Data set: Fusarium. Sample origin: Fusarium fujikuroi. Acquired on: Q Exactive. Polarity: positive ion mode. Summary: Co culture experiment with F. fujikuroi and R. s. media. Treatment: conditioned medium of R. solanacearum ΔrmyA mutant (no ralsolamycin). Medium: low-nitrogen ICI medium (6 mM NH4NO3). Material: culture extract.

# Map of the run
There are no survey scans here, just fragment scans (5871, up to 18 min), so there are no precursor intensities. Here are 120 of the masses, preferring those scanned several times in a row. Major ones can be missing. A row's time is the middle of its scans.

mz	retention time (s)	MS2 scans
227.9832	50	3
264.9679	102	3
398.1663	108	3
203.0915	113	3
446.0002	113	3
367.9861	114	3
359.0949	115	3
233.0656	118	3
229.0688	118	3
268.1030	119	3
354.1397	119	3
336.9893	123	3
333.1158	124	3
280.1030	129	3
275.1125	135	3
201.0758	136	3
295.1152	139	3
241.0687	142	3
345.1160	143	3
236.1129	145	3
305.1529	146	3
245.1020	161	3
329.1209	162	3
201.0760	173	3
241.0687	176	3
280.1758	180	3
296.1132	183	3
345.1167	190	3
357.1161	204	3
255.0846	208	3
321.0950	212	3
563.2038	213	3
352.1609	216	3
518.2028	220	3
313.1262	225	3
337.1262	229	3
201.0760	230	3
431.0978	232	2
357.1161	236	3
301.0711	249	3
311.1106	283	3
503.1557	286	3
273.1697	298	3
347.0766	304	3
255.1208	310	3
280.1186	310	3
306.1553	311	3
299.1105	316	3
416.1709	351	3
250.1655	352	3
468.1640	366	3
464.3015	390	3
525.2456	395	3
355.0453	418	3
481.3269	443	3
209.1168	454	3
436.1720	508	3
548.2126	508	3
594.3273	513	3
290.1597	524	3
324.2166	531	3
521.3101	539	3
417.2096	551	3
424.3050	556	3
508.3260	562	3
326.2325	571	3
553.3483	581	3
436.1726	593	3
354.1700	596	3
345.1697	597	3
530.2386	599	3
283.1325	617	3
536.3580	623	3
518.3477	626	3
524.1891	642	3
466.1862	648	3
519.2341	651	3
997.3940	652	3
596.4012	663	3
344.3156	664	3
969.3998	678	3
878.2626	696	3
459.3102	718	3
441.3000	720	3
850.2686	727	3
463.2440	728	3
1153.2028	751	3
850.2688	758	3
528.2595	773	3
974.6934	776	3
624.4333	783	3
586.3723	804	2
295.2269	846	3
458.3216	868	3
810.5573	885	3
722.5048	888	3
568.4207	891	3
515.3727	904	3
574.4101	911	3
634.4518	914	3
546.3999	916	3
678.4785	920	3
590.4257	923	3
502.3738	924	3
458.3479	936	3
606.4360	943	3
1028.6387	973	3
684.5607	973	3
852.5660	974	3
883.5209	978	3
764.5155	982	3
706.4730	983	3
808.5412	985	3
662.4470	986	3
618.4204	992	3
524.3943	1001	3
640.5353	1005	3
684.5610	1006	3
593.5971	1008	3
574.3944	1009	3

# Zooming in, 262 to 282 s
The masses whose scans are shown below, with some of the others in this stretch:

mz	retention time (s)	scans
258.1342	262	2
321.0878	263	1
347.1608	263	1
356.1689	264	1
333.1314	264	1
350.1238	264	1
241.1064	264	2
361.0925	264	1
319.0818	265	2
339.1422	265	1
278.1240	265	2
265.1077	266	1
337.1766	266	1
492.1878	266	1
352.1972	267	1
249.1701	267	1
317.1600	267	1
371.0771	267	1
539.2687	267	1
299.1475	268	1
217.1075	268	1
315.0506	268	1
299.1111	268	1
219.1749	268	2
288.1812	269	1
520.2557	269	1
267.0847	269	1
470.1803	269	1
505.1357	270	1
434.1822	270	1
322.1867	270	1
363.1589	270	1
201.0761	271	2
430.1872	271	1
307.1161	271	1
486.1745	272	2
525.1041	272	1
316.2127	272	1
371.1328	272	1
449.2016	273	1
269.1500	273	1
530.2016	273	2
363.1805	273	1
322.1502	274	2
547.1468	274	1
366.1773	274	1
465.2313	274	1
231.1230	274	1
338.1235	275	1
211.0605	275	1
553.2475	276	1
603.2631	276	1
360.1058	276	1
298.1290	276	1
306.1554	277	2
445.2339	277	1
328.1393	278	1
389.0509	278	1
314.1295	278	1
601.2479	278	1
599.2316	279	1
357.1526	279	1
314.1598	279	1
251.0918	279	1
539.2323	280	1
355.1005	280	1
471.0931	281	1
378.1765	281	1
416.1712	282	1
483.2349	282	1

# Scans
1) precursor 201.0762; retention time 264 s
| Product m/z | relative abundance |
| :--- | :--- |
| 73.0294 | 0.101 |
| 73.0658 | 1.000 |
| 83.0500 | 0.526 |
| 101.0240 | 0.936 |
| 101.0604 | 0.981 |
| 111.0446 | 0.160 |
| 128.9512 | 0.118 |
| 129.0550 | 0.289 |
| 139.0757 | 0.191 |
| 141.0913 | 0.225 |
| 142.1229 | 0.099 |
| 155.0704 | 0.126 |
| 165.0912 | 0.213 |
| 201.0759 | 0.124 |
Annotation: Precursor loses CH2O2 to 155.0704. Best ion formula, uncertain: C9H13O5+.

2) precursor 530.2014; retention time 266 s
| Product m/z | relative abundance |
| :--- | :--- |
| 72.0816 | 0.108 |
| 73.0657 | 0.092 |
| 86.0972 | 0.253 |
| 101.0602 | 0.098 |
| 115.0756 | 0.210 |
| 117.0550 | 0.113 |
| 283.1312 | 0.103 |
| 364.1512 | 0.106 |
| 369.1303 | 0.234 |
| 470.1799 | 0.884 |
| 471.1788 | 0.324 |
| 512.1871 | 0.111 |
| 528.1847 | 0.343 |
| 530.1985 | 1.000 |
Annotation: Low-mass fragments fit 117.0550 C5H9O3+, 115.0756 C6H11O2+, 101.0602 C5H9O2+, 86.0972 C5H12N+, 72.0816 C4H10N+. Formula: undetermined. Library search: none.

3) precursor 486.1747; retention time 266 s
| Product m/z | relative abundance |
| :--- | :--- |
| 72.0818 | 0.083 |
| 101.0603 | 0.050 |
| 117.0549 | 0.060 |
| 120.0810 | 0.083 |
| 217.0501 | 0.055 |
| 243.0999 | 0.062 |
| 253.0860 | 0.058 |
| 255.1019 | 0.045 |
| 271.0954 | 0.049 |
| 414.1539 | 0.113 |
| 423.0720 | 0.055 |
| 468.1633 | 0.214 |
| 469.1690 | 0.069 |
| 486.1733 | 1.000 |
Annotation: Low-mass fragments fit 120.0810 C8H10N+, 117.0549 C5H9O3+, 101.0603 C5H9O2+, 72.0818 C4H10N+. Tentative formulas, best first: C18H33NO12P+ 0.37; C23H29NNaO9+ 0.14. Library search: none.

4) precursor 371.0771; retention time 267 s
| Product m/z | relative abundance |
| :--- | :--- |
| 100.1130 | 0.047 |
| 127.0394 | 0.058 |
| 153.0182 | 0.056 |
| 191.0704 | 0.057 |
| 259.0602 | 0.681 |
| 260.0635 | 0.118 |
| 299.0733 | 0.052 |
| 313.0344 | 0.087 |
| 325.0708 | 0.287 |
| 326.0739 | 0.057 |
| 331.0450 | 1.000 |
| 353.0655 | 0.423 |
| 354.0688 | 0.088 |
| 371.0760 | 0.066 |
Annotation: Low-mass fragments fit 127.0394 C6H7O3+. Tentative formulas, best first: C19H15O8+ 0.88. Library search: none.

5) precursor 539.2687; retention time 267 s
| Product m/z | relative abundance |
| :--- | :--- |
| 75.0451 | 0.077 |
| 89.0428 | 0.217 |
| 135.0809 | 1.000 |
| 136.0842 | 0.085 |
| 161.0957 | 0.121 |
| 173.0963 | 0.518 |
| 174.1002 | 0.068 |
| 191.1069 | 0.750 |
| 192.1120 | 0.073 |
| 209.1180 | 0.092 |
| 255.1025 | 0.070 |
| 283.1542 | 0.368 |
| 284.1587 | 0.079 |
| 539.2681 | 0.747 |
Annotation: Low-mass fragments fit 135.0809 C9H11O+, 75.0451 C3H7O2+. Formula: undetermined. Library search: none.

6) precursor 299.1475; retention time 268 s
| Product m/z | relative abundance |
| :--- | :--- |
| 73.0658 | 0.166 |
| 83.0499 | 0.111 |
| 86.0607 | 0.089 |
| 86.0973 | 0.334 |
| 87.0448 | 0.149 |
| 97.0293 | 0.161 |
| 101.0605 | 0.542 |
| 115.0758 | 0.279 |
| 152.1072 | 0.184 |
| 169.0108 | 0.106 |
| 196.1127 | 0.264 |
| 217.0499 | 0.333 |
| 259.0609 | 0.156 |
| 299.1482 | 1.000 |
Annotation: Low-mass fragments fit 115.0758 C6H11O2+, 101.0605 C5H9O2+, 97.0293 C5H5O2+, 86.0973 C5H12N+, 73.0658 C4H9O+. Formula: undetermined. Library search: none.

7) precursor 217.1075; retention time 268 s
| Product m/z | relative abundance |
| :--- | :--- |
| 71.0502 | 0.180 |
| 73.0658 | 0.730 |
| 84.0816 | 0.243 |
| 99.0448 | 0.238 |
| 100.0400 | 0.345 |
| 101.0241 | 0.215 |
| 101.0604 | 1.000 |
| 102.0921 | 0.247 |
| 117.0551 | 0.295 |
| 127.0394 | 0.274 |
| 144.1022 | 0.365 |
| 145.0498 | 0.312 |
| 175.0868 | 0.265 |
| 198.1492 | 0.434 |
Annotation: Precursor loses C6H10O4 to 71.0502. Low-mass fragments fit 127.0394 C6H7O3+, 117.0551 C5H9O3+, 101.0604 C5H9O2+, 84.0816 C5H10N+, 73.0658 C4H9O+. Formula: undetermined. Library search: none.

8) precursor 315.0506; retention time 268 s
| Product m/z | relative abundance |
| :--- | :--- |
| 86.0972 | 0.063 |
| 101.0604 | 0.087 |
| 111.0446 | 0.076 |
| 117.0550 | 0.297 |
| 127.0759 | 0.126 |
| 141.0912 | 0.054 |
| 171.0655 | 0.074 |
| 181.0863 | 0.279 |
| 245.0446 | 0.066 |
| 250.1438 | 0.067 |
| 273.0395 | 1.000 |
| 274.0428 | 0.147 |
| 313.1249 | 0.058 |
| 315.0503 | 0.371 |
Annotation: Low-mass fragments fit 117.0550 C5H9O3+, 111.0446 C6H7O2+, 101.0604 C5H9O2+, 86.0972 C5H12N+. Tentative formulas, best first: C16H11O7+ 0.36. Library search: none.

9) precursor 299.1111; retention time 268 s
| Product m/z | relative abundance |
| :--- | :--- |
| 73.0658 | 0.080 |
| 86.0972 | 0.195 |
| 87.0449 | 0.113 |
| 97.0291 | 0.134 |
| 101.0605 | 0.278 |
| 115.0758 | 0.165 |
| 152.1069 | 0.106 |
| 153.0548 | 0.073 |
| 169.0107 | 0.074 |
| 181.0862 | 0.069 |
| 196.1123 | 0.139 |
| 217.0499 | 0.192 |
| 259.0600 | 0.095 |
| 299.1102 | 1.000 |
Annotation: Precursor loses C6H10O4 to 153.0548. Low-mass fragments fit 115.0758 C6H11O2+, 101.0605 C5H9O2+, 97.0291 C5H5O2+, 87.0449 C4H7O2+, 86.0972 C5H12N+. Formula: undetermined. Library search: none.

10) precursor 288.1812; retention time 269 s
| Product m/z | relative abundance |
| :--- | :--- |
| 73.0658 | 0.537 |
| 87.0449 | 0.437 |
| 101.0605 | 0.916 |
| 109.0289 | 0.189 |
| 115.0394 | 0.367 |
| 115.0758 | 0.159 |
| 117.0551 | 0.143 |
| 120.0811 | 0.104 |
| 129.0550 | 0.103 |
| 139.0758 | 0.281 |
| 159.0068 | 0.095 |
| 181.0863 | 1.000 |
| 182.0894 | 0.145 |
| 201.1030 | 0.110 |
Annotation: Best ion formula, uncertain: C14H26NO5+. The call may need more than this one scan.

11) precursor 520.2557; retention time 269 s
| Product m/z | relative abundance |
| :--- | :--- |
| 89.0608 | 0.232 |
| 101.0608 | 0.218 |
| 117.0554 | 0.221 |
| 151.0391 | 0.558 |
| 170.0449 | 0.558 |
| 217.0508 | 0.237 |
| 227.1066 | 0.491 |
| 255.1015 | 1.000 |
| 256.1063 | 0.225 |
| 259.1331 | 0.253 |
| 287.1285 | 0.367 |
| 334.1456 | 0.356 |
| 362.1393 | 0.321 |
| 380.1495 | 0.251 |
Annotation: Low-mass fragments fit 117.0554 C5H9O3+, 101.0608 C5H9O2+. Formula: undetermined. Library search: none.

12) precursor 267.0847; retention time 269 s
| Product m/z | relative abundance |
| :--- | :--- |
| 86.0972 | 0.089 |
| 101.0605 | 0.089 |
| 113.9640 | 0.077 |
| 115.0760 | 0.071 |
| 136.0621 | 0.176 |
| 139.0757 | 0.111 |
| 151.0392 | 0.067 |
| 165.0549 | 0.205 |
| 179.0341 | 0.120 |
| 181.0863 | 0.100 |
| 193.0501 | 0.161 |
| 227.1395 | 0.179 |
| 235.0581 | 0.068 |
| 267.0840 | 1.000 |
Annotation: Low-mass fragments fit 115.0760 C6H11O2+, 101.0605 C5H9O2+, 86.0972 C5H12N+. Formula: undetermined. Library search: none.

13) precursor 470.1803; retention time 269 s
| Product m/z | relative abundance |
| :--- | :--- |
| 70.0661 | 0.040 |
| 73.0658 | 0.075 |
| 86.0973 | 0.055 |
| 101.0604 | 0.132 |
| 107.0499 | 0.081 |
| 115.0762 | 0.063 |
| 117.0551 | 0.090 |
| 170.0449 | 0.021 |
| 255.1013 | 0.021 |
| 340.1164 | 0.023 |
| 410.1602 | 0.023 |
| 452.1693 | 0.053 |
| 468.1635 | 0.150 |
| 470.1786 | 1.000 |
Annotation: Precursor loses C2H4O2 to 410.1602. Low-mass fragments fit 117.0551 C5H9O3+, 115.0762 C6H11O2+, 107.0499 C7H7O+, 101.0604 C5H9O2+, 73.0658 C4H9O+. Tentative formulas, best first: C18H33NO11P+ 0.27. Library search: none.

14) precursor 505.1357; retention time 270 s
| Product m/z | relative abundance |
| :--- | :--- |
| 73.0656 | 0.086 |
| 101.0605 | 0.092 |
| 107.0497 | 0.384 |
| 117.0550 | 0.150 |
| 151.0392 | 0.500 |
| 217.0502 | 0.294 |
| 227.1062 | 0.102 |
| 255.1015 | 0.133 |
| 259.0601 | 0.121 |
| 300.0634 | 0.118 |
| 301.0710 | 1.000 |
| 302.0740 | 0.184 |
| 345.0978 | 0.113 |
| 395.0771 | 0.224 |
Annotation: Low-mass fragments fit 117.0550 C5H9O3+, 107.0497 C7H7O+, 101.0605 C5H9O2+, 73.0656 C4H9O+. Formula: undetermined. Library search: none.

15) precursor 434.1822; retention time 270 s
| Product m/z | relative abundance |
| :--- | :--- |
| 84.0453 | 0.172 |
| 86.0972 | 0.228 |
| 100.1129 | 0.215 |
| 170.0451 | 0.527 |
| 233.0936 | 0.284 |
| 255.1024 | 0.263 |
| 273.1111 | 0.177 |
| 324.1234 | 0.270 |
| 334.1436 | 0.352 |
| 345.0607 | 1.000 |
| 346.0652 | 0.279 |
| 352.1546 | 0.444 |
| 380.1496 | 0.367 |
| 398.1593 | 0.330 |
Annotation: Low-mass fragments fit 100.1129 C6H14N+, 86.0972 C5H12N+, 84.0453 C4H6NO+. Formula: undetermined. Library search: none.

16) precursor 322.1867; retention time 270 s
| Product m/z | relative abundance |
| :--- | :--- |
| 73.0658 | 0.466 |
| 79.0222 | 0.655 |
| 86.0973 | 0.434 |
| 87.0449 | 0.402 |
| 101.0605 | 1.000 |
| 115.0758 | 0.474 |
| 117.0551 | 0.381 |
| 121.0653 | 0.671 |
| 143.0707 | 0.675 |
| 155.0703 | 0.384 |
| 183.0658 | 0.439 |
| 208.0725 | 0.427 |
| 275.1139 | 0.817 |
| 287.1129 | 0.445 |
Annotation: Best ion formula, uncertain: C14H28NO7+. This scan alone may not settle the call.

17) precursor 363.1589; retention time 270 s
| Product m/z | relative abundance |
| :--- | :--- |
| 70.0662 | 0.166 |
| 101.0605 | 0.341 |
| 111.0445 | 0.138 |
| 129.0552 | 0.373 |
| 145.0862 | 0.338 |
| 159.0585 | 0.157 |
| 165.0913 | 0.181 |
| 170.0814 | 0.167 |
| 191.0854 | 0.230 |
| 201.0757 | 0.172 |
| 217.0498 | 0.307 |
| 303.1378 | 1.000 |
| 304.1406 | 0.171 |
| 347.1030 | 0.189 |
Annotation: Low-mass fragments fit 129.0552 C6H9O3+, 111.0445 C6H7O2+, 101.0605 C5H9O2+. Tentative formulas, best first: C15H27N2O6S+ 0.10. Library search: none.

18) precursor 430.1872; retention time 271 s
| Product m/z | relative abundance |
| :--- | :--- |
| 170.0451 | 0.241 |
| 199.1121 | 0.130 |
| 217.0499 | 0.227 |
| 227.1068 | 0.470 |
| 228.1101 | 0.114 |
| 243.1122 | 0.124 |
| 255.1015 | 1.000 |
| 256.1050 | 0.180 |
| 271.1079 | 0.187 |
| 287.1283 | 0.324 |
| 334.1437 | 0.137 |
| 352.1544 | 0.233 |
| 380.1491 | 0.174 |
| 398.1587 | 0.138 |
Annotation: Reads as metal adduct ion.

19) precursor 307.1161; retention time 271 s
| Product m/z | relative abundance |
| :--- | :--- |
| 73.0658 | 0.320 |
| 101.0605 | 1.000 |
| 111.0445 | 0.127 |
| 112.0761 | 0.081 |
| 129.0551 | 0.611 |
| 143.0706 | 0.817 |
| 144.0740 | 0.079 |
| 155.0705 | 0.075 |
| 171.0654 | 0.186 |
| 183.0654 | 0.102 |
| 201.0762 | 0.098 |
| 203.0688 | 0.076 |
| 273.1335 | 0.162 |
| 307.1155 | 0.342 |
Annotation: Low-mass fragments fit 143.0706 C7H11O3+, 129.0551 C6H9O3+, 111.0445 C6H7O2+, 101.0605 C5H9O2+, 73.0658 C4H9O+. Tentative formulas, best first: C16H19O6+ 0.23. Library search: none.

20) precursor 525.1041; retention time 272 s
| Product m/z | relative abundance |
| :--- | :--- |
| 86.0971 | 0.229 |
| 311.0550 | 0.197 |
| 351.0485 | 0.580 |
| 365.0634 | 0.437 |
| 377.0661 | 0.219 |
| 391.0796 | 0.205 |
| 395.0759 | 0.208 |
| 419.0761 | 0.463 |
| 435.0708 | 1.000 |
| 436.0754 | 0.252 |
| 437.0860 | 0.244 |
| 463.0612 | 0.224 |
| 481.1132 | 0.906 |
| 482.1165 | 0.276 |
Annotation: Low-mass fragments fit 86.0971 C5H12N+. Tentative formulas, best first: C28H18FN4O4S+ 0.19. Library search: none.

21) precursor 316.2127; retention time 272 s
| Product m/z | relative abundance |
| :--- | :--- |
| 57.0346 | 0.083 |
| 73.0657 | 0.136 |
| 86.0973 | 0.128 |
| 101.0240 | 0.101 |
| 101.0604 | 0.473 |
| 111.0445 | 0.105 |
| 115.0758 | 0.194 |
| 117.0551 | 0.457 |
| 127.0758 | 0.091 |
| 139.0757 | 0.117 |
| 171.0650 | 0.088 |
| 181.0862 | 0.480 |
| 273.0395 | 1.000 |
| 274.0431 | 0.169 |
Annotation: Best ion formula, uncertain: C16H30NO5+. The call may need more than this one scan.

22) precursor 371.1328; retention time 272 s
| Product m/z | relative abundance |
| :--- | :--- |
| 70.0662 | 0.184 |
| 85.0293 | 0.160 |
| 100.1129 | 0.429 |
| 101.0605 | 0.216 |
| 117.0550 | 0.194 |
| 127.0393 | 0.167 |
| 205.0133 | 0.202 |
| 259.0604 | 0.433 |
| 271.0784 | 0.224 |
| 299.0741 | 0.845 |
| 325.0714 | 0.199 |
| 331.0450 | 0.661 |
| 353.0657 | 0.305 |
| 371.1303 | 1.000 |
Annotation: Low-mass fragments fit 117.0550 C5H9O3+, 101.0605 C5H9O2+, 100.1129 C6H14N+, 85.0293 C4H5O2+. Formula: undetermined. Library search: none.

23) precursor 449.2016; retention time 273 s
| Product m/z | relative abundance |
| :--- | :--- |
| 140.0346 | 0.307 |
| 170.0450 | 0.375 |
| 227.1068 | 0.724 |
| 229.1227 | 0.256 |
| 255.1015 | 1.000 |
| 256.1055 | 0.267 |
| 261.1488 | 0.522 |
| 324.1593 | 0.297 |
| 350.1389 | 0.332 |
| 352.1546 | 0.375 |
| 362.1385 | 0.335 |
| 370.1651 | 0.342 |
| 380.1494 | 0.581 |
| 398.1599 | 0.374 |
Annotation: Reads as metal adduct ion.

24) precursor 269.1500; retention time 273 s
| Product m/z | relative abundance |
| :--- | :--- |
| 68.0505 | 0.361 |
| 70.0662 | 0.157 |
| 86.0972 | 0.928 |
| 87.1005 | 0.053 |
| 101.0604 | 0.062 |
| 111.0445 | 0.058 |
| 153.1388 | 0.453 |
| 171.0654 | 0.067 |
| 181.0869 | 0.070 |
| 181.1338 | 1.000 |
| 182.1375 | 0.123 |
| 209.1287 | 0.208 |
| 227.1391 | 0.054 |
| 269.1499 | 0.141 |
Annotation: Precursor loses C2H4O2 to 209.1287. C13H21N2O4+; most likely C13H20N2O4 as [M+H]+. No structure assigned.

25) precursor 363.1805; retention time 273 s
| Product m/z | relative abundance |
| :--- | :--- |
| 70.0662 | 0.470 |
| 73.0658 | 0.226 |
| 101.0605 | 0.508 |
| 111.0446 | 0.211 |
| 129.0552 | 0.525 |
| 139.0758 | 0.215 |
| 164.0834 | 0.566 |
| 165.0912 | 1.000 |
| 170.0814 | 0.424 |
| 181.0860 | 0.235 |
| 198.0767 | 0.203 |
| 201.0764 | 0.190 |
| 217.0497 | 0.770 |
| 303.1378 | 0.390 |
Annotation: Low-mass fragments fit 129.0552 C6H9O3+, 111.0446 C6H7O2+, 101.0605 C5H9O2+, 73.0658 C4H9O+. Formula: undetermined. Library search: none.

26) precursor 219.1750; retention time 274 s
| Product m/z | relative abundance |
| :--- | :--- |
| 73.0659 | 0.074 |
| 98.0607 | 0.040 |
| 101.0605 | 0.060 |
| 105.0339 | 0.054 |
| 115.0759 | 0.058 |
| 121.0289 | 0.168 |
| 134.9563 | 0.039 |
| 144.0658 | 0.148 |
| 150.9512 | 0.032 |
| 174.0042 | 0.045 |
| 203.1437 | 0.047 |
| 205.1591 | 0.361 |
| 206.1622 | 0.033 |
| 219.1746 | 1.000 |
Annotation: Best ion formula, uncertain: C15H23O+. This scan alone may not settle the call.

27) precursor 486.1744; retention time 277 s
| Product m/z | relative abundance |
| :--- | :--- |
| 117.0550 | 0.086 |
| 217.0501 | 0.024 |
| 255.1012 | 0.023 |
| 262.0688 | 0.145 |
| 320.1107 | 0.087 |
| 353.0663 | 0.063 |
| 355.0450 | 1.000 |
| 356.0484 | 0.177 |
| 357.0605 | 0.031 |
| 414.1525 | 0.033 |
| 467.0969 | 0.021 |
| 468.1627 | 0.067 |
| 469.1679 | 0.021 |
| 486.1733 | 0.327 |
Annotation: Low-mass fragments fit 117.0550 C5H9O3+. Tentative formulas, best first: C18H33NO12P+ 0.63; C23H29NNaO9+ 0.17. If right, neutral C18H32NO12P, [M+H]+. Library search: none.

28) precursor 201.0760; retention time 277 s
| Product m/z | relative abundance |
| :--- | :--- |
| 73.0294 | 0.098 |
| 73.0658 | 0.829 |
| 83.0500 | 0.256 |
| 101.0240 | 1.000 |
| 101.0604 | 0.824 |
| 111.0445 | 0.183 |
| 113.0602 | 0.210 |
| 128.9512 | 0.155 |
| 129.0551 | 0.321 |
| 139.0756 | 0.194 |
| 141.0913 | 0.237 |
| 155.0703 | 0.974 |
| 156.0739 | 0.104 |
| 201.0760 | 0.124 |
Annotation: Best ion formula, uncertain: C9H13O5+.

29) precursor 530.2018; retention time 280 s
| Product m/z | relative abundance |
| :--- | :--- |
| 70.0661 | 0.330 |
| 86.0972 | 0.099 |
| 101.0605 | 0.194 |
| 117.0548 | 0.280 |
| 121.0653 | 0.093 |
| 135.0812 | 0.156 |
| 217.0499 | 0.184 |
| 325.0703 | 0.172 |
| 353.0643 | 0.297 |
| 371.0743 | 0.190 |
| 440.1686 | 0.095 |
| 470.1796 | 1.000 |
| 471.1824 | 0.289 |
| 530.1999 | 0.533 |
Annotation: Low-mass fragments fit 135.0812 C9H11O+, 117.0548 C5H9O3+, 101.0605 C5H9O2+, 86.0972 C5H12N+, 70.0661 C4H8N+. Formula: undetermined. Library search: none.

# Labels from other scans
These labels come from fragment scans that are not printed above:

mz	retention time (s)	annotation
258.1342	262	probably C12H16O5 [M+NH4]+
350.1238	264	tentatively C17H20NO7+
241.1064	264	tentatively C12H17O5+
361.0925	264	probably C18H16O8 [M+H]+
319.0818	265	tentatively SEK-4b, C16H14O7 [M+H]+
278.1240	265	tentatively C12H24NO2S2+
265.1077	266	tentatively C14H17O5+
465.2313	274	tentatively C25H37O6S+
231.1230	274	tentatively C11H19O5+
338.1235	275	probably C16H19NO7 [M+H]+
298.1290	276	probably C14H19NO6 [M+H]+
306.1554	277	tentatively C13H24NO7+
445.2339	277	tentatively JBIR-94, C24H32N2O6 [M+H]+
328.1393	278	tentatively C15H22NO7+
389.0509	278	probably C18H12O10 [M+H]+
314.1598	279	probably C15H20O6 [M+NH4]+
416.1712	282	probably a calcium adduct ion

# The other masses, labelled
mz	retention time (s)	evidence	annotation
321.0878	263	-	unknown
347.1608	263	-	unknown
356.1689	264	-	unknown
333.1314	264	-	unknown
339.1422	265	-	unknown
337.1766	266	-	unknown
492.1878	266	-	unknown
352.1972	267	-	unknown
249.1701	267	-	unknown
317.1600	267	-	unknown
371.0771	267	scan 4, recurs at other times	unknown (perhaps background, or a peak's tail)
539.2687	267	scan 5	unknown
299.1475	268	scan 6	unknown
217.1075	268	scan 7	unknown
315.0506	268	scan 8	unknown
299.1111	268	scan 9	unknown
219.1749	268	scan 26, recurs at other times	tentatively C15H23O+ (perhaps background, or a peak's tail)
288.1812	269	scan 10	tentatively C14H26NO5+
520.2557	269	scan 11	unknown
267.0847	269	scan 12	unknown
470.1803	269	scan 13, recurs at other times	unknown (perhaps background, or a peak's tail)
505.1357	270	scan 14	unknown
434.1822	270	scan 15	unknown
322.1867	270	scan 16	tentatively C14H28NO7+
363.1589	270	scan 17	unknown
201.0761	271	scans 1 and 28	tentatively C9H13O5+
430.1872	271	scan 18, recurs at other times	probably a metal adduct ion (perhaps background, or a peak's tail)
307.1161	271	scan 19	unknown
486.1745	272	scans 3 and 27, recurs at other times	unknown (perhaps background, or a peak's tail)
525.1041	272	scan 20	unknown
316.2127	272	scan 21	tentatively C16H30NO5+
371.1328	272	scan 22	unknown
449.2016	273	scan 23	probably a metal adduct ion
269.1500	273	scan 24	probably C13H20N2O4 [M+H]+
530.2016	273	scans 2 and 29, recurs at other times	unknown (perhaps background, or a peak's tail)
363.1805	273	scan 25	unknown
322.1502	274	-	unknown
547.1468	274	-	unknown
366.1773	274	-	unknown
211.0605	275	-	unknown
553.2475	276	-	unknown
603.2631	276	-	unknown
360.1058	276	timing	probably [M+Na]+ of the molecule that gives 338.1235 (C16H19NO7)
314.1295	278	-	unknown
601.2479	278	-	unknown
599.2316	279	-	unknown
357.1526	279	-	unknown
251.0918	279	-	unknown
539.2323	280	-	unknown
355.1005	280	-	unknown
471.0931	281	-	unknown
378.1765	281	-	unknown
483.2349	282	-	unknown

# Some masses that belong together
- At 275 s, 2 masses probably come from one molecule, C16H19NO7: 338.1235 [M+H]+ and 360.1058 [M+Na]+.